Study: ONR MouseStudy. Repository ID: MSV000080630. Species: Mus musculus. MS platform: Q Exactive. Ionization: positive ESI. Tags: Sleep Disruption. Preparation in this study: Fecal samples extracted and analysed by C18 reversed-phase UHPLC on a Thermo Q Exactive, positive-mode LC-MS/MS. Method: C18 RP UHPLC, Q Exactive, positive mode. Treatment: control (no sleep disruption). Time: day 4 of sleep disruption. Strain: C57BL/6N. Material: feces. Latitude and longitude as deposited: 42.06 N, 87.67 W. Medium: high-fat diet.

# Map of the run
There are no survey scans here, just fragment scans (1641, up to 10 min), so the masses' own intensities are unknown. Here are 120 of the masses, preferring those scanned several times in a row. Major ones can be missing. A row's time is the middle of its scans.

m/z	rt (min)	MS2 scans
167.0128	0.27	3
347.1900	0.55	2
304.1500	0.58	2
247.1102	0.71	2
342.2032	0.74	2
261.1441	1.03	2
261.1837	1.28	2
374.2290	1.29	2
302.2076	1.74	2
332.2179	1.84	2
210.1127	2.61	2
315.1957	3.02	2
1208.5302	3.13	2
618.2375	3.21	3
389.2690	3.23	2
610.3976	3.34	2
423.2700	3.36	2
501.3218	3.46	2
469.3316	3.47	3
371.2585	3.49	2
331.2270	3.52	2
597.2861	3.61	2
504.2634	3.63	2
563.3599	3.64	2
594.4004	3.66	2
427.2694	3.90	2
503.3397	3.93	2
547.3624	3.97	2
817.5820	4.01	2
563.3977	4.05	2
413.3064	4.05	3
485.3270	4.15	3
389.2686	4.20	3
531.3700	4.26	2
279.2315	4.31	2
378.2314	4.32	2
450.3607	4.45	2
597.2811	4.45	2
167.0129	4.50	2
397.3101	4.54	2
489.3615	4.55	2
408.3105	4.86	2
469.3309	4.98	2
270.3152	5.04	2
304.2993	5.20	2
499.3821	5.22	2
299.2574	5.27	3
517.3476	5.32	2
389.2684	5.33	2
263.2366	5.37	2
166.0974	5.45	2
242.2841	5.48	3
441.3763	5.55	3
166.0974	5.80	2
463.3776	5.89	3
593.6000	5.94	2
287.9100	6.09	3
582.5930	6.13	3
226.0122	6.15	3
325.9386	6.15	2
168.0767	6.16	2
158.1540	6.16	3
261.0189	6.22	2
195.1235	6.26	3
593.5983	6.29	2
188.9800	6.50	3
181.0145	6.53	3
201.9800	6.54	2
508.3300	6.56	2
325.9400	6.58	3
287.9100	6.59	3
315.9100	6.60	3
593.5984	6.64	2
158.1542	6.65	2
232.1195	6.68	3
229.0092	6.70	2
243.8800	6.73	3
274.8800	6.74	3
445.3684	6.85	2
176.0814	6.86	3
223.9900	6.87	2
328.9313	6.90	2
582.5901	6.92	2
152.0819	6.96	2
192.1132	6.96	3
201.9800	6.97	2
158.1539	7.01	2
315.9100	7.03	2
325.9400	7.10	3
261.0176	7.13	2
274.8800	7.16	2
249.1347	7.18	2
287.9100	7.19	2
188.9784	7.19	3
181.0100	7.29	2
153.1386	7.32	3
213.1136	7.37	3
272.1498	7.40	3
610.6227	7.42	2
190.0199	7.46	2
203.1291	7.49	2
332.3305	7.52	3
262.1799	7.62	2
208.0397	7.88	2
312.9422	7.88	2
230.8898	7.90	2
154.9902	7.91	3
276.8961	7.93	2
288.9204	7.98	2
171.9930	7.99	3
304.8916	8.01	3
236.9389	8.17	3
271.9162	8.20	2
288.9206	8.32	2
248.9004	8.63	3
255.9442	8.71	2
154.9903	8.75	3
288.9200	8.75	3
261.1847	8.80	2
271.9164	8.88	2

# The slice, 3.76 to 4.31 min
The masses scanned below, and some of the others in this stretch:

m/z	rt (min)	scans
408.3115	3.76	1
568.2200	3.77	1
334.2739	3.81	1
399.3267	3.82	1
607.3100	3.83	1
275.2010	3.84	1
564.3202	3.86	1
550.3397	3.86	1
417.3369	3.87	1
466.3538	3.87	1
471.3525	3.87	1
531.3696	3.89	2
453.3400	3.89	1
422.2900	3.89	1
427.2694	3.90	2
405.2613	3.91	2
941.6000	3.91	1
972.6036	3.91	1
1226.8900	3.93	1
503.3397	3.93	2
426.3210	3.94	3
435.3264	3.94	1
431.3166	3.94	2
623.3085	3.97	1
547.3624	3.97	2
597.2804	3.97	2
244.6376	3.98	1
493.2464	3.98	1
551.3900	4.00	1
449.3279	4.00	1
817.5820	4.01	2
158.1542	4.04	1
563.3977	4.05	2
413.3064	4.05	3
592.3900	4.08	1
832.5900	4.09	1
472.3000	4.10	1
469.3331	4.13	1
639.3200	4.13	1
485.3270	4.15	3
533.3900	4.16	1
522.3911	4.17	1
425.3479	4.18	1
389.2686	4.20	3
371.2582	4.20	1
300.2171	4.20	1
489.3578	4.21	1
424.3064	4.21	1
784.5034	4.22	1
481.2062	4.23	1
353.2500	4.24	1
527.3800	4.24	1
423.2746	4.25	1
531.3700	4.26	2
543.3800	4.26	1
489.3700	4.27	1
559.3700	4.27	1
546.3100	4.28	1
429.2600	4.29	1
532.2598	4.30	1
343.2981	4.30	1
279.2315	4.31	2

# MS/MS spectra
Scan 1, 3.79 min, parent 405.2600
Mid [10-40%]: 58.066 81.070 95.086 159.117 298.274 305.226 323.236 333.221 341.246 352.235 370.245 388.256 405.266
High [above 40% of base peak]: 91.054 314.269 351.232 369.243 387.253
Assigned product ions: 387.253 C24H35O4+, 369.243 C24H33O3+, 351.232 C24H31O2+, 91.054 C7H7+. C24H37O5+; most likely C24H36O5 as [M+H]+. No structure assigned. Class: Steroids and steroid derivatives.
Possible structures for C24H36O5 [M+H]+ (probability): 2beta,3beta-Dihydroxy-6-oxo-5alpha-chol-7-en-24-oic acid, CC(CCC(=O)O)C1CCC2C3=CC(=O)C4CC(O)C(O)CC4(C)C3CCC21C: 0.09 | 3alpha,12alpha-Dihydroxy-6-oxo-5beta-chol-7-en-24-oic Acid, CC(CCC(=O)O)C1CCC2C3=CC(=O)C4CC(O)CCC4(C)C3CC(O)C21C: 0.04 | not listed: 0.87

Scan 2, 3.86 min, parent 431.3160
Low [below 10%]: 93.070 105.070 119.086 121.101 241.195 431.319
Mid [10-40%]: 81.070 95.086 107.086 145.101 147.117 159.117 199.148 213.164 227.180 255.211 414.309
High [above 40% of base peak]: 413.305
Fragment formulas: 413.305 C27H41O3+, 213.164 C16H21+, 159.117 C12H15+, 145.101 C11H13+, 107.086 C8H11+, 95.086 C7H11+. Ion formula C27H43O4+; adduct and structure open. Class: Steroids and steroid derivatives.

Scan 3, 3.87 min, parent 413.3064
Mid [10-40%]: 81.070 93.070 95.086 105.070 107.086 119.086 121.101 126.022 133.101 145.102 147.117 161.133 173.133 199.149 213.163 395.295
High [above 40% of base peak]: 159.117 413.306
Peaks explained: 159.117 C12H15+, 81.070 C6H9+. Ion formula C27H41O3+; adduct and structure open. Class: Steroids and steroid derivatives.

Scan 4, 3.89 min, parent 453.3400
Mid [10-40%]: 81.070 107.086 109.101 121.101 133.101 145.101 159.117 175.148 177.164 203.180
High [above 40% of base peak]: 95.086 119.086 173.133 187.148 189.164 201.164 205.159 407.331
Fragment formulas: 407.331 C29H43O+, 205.159 C14H21O+, 201.164 C15H21+, 187.148 C14H19+, 119.086 C9H11+, 95.086 C7H11+. Ion formula C30H45O3+; adduct and structure open. Class: Prenol lipids.

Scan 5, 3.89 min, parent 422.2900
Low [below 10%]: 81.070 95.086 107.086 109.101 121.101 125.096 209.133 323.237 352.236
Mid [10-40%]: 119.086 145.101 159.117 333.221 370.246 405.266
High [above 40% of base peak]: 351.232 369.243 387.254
Appears at about the same time as scan 1, and together they fit one molecule, C24H36O5, as [M+H]+ there and [M+NH4]+ here. [M+NH4]+ of C24H36O5; a weak lead is 3a-7,12-diketo-cholanic-acid, CC(CCC(=O)O)C1CCC2C3C(=O)CC4CC(O)CCC4(C)C3CC(=O)C12C or something close to it. Class: Steroids and steroid derivatives.
Possible structures for C24H36O5 [M+NH4]+ (probability): 3a-7,12-diketo-cholanic-acid, CC(CCC(=O)O)C1CCC2C3C(=O)CC4CC(O)CCC4(C)C3CC(=O)C12C: 0.33 | 3alpha-Hydroxy-1,7-dioxo-5beta-cholan-24-oic Acid, CC(CCC(=O)O)C1CCC2C3C(=O)CC4CC(O)CC(=O)C4(C)C3CCC12C: 0.05 | CC(CCC(=O)O)C1CCC2C3CC(=O)C4CC(=O)CCC4(C)C3CC(O)C12C: 0.03 | not listed: 0.59

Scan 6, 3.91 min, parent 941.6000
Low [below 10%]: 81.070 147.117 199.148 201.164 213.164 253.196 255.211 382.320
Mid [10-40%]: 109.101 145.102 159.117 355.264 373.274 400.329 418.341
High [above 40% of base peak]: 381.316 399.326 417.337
Small ions: 159.117 C12H15+, 147.117 C11H15+, 145.102 C11H13+, 109.101 C8H13+.

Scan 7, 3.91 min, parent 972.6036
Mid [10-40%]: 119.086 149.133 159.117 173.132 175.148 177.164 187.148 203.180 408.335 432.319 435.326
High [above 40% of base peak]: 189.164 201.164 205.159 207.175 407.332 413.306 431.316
Small ions: 173.132 C13H17+, 159.117 C12H15+, 149.133 C11H17+, 119.086 C9H11+.

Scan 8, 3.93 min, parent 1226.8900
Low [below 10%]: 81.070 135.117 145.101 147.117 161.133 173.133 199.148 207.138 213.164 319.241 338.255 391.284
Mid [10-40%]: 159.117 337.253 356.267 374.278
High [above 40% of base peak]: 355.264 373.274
Small ions: 161.133 C12H17+, 159.117 C12H15+, 147.117 C11H15+.

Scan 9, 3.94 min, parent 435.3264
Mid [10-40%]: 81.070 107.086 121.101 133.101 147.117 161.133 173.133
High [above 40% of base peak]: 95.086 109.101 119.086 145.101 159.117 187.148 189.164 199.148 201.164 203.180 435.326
Ion formula probably C30H43O2+. This ion alone may not settle the call.

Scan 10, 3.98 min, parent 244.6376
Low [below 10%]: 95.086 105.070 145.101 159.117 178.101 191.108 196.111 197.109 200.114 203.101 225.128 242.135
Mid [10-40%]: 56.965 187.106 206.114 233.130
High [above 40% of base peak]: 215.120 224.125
No confident match or formula.

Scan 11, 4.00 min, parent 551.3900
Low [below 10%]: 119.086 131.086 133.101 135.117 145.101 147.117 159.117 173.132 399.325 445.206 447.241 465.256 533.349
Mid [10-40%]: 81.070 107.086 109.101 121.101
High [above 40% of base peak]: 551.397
Formula candidates: C39H51O2+ 0.20. Small ions: 133.101 C10H13+, 121.101 C9H13+, 109.101 C8H13+, 107.086 C8H11+, 81.070 C6H9+.

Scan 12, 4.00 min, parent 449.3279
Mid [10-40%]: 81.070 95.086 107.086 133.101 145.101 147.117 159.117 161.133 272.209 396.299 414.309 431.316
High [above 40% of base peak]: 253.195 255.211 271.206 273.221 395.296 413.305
Fragments: 413.305 C27H41O3+, 395.296 C27H39O2+, 273.221 C19H29O+, 271.206 C19H27O+, 255.211 C19H27+, 145.101 C11H13+. Ion formula C27H45O5+; adduct and structure open. Class: Steroids and steroid derivatives.
Possible structures (probability): CC(CCC(O)C(C)C1C(O)CC2C3C(O)CC4CC(O)CCC4(C)C3CCC21C)C(=O)O as [M+H-H2O]+: 0.17 | CC(CCC(O)C(C)C1CCC2C3C(O)CC4CC(O)CCC4(C)C3CC(O)C12C)C(=O)O as [M+H-H2O]+: 0.09 | CC1CCC(C(C)C2CCC3C4C(O)CC5CC(O)CCC5(C)C4CC(O)C23C)OC1=O as [M+H]+: 0.03 | CC(CCC(O)C(C)C(=O)O)C1C(O)CC2C3C(O)CC4CC(O)CCC4(C)C3CCC21C as [M+H-H2O]+: 0.03 | not listed: 0.68

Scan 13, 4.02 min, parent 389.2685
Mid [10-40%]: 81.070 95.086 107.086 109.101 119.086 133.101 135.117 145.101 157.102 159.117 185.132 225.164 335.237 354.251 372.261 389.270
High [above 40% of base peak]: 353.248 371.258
Assigned product ions: 371.258 C24H35O3+, 353.248 C24H33O2+, 335.237 C24H31O+. Ion formula C24H37O4+; adduct and structure open. Class: Steroids and steroid derivatives.

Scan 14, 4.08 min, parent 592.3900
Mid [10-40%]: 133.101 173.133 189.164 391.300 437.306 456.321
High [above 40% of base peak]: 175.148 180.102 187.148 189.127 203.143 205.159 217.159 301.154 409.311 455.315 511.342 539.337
Small ions: 173.133 C13H17+, 133.101 C10H13+.

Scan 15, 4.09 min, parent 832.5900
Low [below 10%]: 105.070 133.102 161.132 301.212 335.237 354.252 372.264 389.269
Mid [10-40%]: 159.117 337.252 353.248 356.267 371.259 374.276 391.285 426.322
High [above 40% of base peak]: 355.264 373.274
Small ions: 159.117 C12H15+, 133.102 C10H13+.

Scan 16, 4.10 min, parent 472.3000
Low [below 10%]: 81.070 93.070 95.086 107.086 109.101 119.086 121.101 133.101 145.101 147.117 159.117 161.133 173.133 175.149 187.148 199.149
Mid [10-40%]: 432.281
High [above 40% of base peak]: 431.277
Small ions: 121.101 C9H13+, 119.086 C9H11+, 109.101 C8H13+, 107.086 C8H11+, 95.086 C7H11+.

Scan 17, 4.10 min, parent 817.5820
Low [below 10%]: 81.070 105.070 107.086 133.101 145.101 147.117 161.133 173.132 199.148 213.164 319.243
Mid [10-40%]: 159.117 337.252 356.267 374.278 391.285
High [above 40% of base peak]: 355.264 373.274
Fragments: 391.285 C24H39O4+, 373.274 C24H37O3+, 355.264 C24H35O2+, 337.252 C24H33O+, 161.133 C12H17+, 159.117 C12H15+. Ion formula C48H81O10+; adduct and structure open. Class: Steroids and steroid derivatives.

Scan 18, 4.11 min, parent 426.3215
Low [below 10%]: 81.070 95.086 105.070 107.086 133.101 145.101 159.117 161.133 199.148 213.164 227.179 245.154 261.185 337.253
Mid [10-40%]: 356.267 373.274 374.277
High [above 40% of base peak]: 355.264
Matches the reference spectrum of cholic acid. Formula C24H40O5, ion [M+NH4]+, structure OC1CC2CC(O)CCC2(C)C2CC(O)C3(C)C(C(C)CCC(=O)O)CCC3C12. Belongs to Lipids and lipid-like molecules > Steroids and steroid derivatives.

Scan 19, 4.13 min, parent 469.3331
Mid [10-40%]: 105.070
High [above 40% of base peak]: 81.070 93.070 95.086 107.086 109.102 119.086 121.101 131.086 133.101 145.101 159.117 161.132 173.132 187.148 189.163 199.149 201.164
Fragment formulas: 201.164 C15H21+, 119.086 C9H11+, 95.086 C7H11+. Ion formula C30H45O4+; adduct and structure open. Class: Prenol lipids.

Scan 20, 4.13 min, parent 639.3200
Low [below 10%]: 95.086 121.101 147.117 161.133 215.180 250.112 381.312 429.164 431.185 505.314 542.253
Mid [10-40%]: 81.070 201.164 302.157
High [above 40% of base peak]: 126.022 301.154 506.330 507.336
Small ions: 161.133 C12H17+, 147.117 C11H15+, 121.101 C9H13+, 95.086 C7H11+, 81.070 C6H9+.

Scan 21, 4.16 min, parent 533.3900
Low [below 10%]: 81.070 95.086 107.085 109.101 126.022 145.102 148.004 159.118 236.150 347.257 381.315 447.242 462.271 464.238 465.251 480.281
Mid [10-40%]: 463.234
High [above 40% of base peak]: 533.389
Small ions: 145.102 C11H13+, 109.101 C8H13+, 107.085 C8H11+, 95.086 C7H11+, 81.070 C6H9+.

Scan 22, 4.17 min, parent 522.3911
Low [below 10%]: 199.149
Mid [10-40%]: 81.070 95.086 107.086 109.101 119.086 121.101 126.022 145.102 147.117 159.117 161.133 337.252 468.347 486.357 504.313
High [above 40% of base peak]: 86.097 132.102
Formula candidates: C27H57NO6P+ 0.48. Small ions: 161.133 C12H17+, 159.117 C12H15+, 145.102 C11H13+, 95.086 C7H11+, 86.097 C5H12N+. Commonly read as 86.097 (leucine or isoleucine immonium), though other structures fit.

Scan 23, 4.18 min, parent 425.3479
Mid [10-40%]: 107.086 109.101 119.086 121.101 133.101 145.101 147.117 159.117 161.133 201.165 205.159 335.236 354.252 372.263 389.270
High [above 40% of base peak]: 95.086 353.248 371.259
Small ions: 147.117 C11H15+, 145.101 C11H13+, 121.101 C9H13+, 109.101 C8H13+, 95.086 C7H11+.

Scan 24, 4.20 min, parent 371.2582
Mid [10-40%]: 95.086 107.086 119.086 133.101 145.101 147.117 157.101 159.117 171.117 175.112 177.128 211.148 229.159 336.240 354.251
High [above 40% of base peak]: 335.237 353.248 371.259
Ion formula C24H35O3+; adduct and structure open. Class: Steroids and steroid derivatives.

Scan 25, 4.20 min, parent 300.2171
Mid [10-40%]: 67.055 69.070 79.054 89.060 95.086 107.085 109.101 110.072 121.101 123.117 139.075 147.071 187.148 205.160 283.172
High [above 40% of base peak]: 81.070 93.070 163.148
C16H30NO4+; most likely C16H26O4 as [M+NH4]+. No structure assigned.

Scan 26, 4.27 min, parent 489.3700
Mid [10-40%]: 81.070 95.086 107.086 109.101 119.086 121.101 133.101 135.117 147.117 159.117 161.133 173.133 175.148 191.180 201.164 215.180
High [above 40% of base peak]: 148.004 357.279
Small ions: 147.117 C11H15+, 133.101 C10H13+, 121.101 C9H13+, 95.086 C7H11+, 81.070 C6H9+.

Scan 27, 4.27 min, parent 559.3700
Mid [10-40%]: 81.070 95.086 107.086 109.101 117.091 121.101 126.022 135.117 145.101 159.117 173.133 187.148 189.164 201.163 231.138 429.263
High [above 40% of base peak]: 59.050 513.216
Small ions: 173.133 C13H17+, 159.117 C12H15+, 121.101 C9H13+, 95.086 C7H11+, 59.050 C3H7O+.

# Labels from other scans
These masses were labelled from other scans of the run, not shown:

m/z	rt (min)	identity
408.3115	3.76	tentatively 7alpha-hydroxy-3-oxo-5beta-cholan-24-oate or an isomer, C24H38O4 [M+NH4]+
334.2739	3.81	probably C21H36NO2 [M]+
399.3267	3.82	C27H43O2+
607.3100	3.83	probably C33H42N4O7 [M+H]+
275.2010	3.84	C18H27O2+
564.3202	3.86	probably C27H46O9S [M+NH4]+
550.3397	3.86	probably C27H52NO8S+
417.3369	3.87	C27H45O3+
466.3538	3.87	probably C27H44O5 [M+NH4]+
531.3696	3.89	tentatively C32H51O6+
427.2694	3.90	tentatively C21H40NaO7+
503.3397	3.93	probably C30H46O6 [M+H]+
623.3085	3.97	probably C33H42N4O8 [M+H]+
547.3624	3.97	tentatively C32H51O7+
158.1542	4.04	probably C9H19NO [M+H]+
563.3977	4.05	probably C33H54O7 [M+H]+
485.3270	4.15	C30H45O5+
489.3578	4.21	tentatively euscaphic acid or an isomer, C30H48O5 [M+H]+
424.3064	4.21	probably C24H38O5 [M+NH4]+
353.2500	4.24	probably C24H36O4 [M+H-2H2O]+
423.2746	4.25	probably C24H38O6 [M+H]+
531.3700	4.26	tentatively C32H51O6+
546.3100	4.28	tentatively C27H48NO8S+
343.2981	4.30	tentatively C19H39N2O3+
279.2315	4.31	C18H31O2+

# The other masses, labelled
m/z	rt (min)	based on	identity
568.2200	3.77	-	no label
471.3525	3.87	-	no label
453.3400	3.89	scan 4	C30H45O3+
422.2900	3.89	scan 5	tentatively 3a-7,12-diketo-cholanic-acid or an isomer, C24H36O5 [M+NH4]+
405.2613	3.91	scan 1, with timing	probably [M+H]+ of the molecule that gives 422.2900 (tentatively 3a-7,12-diketo-cholanic-acid or an isomer)
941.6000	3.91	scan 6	no label
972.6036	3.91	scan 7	no label
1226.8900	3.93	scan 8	no label
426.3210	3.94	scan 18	putatively cholic acid, C24H40O5 [M+NH4]+
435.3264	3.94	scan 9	tentatively C30H43O2+
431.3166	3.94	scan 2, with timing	probably [M+H-H2O]+ of the molecule that gives 466.3538 (C27H44O5)
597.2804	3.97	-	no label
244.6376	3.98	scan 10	no label
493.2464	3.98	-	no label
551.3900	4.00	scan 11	no label
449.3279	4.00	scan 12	C27H45O5+
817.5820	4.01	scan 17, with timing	probably [2M+H]+ of the molecule that gives 426.3210 (putatively cholic acid)
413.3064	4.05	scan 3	C27H41O3+
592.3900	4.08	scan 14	no label
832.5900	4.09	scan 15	no label
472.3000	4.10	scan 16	no label
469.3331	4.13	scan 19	C30H45O4+
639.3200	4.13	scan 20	no label
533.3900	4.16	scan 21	no label
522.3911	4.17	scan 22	no label
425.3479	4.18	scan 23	no label
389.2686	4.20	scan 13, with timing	probably [M+H-H2O]+ of the molecule that gives 424.3064 (C24H38O5)
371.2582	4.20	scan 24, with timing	probably [M+H-2H2O]+ of the molecule that gives 424.3064 (C24H38O5)
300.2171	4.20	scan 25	probably C16H26O4 [M+NH4]+
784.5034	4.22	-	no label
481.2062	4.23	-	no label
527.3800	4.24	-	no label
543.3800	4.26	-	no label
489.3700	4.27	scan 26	no label
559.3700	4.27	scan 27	no label
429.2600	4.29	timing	probably [M+Na]+ of the molecule that gives 424.3064 (C24H38O5)
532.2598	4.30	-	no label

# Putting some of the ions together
- At 3.87 min, 2 masses probably come from one molecule, C27H44O5: 466.3538 [M+NH4]+ and 431.3166 [M+H-H2O]+.
- At 3.89 min, 2 masses probably come from one molecule, tentatively 3a-7,12-diketo-cholanic-acid or an isomer (C24H36O5): 422.2900 [M+NH4]+ and 405.2613 [M+H]+.
- At 3.94 min, 2 masses probably come from one molecule, putatively cholic acid (C24H40O5): 426.3210 [M+NH4]+ and 817.5820 [2M+H]+.
- At 4.21 min, 4 masses probably come from one molecule, C24H38O5: 424.3064 [M+NH4]+, 429.2600 [M+Na]+, 389.2686 [M+H-H2O]+ and 371.2582 [M+H-2H2O]+.